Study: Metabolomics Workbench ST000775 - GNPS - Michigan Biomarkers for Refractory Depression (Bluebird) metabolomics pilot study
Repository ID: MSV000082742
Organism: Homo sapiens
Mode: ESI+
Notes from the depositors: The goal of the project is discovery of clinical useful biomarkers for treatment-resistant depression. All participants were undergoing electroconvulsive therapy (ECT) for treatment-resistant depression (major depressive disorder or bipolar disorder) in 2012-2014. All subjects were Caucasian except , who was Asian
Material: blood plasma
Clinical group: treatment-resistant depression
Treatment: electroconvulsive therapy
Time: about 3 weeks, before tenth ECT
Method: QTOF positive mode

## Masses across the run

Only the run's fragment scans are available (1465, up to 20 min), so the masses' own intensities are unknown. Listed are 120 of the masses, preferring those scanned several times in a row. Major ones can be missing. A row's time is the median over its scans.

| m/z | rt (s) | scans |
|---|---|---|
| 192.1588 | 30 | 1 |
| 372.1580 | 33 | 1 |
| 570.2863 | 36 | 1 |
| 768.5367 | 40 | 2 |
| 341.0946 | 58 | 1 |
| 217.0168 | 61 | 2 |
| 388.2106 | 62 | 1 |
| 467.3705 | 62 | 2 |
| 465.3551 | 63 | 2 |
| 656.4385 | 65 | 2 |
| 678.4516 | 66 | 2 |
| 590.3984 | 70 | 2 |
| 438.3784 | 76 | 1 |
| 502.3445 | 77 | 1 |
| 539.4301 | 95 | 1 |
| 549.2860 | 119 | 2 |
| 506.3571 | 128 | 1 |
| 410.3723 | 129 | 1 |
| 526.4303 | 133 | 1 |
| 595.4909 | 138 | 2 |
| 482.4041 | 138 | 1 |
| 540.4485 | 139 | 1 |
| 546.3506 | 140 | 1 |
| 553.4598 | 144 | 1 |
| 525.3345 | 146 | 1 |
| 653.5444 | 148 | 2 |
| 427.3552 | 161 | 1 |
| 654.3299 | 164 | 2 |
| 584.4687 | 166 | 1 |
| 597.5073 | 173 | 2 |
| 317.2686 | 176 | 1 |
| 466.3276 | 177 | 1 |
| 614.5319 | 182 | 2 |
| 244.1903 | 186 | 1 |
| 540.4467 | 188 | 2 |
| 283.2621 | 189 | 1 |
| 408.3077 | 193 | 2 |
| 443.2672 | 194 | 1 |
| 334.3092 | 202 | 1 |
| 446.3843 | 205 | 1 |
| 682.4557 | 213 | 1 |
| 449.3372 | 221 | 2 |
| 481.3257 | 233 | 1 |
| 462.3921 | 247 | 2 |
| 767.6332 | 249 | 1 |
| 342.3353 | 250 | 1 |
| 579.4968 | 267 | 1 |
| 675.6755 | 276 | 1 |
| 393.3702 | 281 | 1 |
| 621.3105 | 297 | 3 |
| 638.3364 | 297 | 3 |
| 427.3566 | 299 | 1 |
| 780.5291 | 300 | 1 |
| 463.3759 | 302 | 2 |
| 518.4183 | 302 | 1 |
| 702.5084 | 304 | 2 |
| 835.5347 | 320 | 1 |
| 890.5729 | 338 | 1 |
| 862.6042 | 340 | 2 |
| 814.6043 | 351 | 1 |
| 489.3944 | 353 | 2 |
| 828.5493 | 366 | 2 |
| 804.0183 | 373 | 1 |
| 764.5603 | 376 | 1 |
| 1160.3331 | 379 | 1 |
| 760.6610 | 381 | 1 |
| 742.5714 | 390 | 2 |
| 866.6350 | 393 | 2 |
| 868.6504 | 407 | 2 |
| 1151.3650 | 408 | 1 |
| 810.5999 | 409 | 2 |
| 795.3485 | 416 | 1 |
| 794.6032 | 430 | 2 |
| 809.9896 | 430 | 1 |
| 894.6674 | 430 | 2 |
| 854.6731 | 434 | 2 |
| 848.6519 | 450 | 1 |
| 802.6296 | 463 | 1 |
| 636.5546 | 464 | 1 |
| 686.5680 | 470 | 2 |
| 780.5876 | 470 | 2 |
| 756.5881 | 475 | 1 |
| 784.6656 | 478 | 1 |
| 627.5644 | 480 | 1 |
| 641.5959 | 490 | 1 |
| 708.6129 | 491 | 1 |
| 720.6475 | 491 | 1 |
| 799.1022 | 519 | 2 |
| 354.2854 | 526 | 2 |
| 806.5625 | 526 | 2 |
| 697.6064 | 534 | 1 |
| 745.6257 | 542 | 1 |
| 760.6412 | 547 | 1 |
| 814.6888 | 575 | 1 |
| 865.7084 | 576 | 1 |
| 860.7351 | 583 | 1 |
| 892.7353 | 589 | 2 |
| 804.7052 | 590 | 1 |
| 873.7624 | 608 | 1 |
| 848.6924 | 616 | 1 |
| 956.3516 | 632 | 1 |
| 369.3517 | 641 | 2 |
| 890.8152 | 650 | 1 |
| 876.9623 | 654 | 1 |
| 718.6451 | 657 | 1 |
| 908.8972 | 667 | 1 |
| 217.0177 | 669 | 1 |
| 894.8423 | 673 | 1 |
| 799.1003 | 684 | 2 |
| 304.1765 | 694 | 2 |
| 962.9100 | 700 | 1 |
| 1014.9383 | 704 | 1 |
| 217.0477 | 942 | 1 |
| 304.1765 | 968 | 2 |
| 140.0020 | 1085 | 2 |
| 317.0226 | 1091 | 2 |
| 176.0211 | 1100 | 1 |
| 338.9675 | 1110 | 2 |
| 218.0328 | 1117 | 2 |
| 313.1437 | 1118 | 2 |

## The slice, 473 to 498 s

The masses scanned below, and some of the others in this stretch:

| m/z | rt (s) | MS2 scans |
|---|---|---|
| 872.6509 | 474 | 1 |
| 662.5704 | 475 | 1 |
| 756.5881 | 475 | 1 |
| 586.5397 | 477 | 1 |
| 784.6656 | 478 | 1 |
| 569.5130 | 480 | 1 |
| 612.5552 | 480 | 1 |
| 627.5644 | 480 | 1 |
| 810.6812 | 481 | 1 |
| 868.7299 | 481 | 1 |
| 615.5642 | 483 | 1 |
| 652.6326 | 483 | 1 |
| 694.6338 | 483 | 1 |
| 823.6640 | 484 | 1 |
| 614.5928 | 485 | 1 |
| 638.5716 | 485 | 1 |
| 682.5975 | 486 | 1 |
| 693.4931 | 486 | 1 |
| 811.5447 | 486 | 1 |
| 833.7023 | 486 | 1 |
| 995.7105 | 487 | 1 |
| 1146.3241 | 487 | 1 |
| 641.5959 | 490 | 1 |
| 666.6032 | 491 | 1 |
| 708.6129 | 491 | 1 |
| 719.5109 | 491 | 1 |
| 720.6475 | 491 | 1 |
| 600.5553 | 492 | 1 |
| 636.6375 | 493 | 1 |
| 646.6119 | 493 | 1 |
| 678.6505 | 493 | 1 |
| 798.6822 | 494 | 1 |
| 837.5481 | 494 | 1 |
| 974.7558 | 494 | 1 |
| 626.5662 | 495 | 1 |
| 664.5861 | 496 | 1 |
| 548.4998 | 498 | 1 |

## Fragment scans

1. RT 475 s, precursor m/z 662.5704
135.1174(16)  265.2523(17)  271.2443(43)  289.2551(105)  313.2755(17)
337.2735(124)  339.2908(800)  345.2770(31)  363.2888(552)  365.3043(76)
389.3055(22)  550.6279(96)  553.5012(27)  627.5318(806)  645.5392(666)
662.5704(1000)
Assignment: Level 3: DG 18:1_20:3 | C41H72O5 | [M+NH4]+. Double-bond positions are not determined.
Peaks: 662.5704 = precursor; 365.3043 = C23H41O3+; 363.2888 = C23H39O3+; 339.2908 = C21H39O3+; 337.2735 = C21H37O3+; 289.2551 = C20H33O+; 271.2443 = C20H31+

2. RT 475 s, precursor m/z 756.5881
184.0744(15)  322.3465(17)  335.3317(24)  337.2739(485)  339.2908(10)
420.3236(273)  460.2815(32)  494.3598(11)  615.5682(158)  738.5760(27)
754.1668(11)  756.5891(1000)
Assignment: Ion C43H83NO7P+, likely [M+H]+ of C43H82NO7P; structure open. Estimated probability 0.99.
Peaks: 756.5891 = precursor; 460.2815 = C23H43NO6P+; 420.3236 = C22H47NO4P+; 337.2739 = C21H37O3+; 335.3317 = C23H43O+

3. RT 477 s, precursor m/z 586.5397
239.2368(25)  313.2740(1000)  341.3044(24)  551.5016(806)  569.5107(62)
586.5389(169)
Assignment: Lipid: DG 16:0_16:0 (C35H68O5, [M+NH4]+).
Peaks: 586.5389 = precursor; 551.5016 = C35H67O4+; 313.2740 = C19H37O3+

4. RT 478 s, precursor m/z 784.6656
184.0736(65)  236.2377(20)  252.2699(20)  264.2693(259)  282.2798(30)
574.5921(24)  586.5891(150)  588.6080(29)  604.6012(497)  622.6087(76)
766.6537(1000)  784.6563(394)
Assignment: Ion C46H90NO8+, likely [M+H]+ of C46H89NO8; structure open. Estimated probability 1.00.
Peaks: 766.6537 = C46H88NO7+; 604.6012 = C40H78NO2+; 264.2693 = C18H34N+

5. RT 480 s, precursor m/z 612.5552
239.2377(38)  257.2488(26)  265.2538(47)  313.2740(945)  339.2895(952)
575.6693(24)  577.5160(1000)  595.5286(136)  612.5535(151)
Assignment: Fragments are those of a diacylglycerol. Mass fits DG 16:0_18:1, C37H70O5, as [M+NH4]+.
Peaks: 612.5535 = precursor; 595.5286 = C37H71O5+; 339.2895 = C21H39O3+; 313.2740 = C19H37O3+; 265.2538 = C18H33O+

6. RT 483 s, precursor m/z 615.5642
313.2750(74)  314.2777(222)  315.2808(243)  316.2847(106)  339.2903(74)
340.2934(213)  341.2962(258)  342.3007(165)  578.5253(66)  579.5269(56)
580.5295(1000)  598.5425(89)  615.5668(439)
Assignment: Losses from the precursor: H2O + NH3 to 580.5295. Ranked ion formulas (unconfirmed): C36H75N2O5+ 0.30. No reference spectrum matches.

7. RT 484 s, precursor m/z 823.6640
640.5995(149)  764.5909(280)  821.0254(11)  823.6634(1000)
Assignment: Lipid SM 41:1;O2 (C46H93N2O6P, [M+Na]+); chains and positions are not fixed. Estimated probability 0.95.
Peaks: 823.6634 = precursor; 764.5909 = C43H84NNaO6P+

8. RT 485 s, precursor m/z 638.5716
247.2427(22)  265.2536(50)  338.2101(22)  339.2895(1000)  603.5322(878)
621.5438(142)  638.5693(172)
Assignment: DG 18:1_18:1, C39H72O5, [M+NH4]+; diacylglycerol by its class-specific fragments.
Peaks: 638.5693 = precursor; 621.5438 = C39H73O5+; 603.5322 = C39H71O4+; 339.2895 = C21H39O3+; 265.2536 = C18H33O+

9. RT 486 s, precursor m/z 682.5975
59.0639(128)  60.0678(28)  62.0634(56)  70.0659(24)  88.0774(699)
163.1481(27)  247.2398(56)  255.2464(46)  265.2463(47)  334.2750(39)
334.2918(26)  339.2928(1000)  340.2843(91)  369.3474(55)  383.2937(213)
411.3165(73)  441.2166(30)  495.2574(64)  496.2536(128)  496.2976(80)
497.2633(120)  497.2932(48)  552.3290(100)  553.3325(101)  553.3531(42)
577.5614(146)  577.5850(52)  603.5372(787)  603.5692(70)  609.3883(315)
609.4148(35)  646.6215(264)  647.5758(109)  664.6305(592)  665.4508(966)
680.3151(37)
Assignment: Ion formula probably C41H80NO6+.

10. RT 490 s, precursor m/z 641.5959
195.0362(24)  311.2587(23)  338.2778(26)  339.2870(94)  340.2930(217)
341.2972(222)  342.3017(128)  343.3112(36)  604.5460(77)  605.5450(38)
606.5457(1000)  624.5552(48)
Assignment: Ranked ion formulas (unconfirmed): C42H77N2O2+ 0.11. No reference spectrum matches.

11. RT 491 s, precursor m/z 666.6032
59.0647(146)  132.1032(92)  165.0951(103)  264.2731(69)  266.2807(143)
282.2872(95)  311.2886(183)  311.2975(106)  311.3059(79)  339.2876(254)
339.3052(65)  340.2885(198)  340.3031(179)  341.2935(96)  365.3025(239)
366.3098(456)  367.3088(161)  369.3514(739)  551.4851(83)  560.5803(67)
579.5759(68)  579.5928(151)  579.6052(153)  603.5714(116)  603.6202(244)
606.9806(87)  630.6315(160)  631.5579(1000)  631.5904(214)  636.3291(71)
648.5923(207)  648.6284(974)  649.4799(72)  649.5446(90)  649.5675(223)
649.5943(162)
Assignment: Ion formula probably C41H80NO5+.

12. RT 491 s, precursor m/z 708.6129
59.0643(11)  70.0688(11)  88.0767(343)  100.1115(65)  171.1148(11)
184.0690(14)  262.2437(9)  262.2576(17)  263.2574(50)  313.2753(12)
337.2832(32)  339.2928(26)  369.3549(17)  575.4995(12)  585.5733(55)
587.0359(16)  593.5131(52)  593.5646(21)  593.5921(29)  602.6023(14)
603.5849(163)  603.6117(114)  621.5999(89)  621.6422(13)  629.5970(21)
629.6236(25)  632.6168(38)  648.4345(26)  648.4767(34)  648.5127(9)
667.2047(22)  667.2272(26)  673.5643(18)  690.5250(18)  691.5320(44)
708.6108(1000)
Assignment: Ion formula probably C43H82NO6+. Estimated probability 0.77.
Peaks: 708.6108 = precursor; 603.6117 = C41H79O2+; 593.5646 = C42H73O+; 593.5131 = C37H69O5+; 369.3549 = C27H45+

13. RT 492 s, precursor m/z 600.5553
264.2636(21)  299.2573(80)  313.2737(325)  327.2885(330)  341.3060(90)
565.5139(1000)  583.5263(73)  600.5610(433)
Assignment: Composition C36H74NO5+; not identified further.

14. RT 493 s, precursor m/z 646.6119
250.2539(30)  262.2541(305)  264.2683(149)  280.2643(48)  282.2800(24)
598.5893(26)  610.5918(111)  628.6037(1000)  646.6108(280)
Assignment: Composition C42H80NO3+; not identified further. Estimated probability 0.99.
Peaks: 646.6108 = precursor; 628.6037 = C42H78NO2+; 610.5918 = C42H76NO+; 280.2643 = C18H34NO+; 264.2683 = C18H34N+; 262.2541 = C18H32N+

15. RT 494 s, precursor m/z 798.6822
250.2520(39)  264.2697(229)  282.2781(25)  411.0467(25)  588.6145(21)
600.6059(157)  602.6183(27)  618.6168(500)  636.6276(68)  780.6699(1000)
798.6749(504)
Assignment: Best formula C47H91NO8 as [M+H]+; not identified further.
Peaks: 798.6749 = precursor; 780.6699 = C47H90NO7+; 636.6276 = C41H82NO3+; 618.6168 = C41H80NO2+; 600.6059 = C41H78NO+; 264.2697 = C18H34N+

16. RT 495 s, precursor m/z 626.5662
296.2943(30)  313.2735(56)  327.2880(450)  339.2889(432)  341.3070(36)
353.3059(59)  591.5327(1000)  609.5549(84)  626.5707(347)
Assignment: Ion C38H76NO5+, likely [M+NH4]+ of C38H72O5; structure open. Estimated probability 1.00. Class: Glycerolipids.
Peaks: 626.5707 = precursor; 591.5327 = C38H71O4+; 353.3059 = C22H41O3+; 339.2889 = C21H39O3+; 327.2880 = C20H39O3+; 313.2735 = C19H37O3+

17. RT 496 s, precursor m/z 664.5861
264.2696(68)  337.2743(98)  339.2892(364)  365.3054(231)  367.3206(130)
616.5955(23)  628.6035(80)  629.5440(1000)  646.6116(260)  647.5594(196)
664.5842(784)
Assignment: Composition C41H78NO5+; not identified further.

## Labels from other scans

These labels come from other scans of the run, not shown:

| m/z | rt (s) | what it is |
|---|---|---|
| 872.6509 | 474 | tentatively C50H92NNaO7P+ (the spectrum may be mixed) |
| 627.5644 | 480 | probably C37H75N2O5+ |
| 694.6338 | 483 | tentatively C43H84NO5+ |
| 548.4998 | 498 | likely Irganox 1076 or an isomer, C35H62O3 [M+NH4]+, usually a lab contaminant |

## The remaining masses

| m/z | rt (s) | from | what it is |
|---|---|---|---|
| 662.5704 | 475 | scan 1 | DG 18:1_20:3, C41H72O5 [M+NH4]+ |
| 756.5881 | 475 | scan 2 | probably C43H82NO7P [M+H]+ |
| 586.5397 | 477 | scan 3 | DG 16:0_16:0, C35H68O5 [M+NH4]+ |
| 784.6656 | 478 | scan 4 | probably C46H89NO8 [M+H]+ |
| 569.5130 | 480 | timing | probably [M+H]+ of the molecule that gives 586.5397 (DG 16:0_16:0) |
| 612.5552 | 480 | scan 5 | DG 16:0_18:1, C37H70O5 [M+NH4]+ |
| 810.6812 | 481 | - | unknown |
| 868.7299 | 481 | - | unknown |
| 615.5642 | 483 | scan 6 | unknown |
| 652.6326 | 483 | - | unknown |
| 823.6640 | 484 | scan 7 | SM 41:1;O2, C46H93N2O6P [M+Na]+ |
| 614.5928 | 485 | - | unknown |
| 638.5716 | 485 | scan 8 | DG 18:1_18:1, C39H72O5 [M+NH4]+ |
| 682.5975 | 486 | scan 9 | tentatively C41H80NO6+ |
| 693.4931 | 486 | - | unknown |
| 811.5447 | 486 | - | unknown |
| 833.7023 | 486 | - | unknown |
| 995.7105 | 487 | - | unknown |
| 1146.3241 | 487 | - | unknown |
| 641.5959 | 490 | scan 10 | unknown |
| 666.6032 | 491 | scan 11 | tentatively C41H80NO5+ |
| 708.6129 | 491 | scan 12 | tentatively C43H82NO6+ |
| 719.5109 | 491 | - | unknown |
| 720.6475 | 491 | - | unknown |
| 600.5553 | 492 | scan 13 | probably C36H74NO5+ |
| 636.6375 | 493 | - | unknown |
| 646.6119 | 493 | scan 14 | C42H80NO3+ |
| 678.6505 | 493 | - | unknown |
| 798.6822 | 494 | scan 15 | probably C47H91NO8 [M+H]+ |
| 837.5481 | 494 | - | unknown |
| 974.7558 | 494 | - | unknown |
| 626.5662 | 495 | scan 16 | probably C38H72O5 [M+NH4]+ |
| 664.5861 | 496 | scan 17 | probably C41H78NO5+ |

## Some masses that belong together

- At 477 s, 2 masses probably come from one molecule, DG 16:0_16:0 (C35H68O5): 586.5397 [M+NH4]+ and 569.5130 [M+H]+.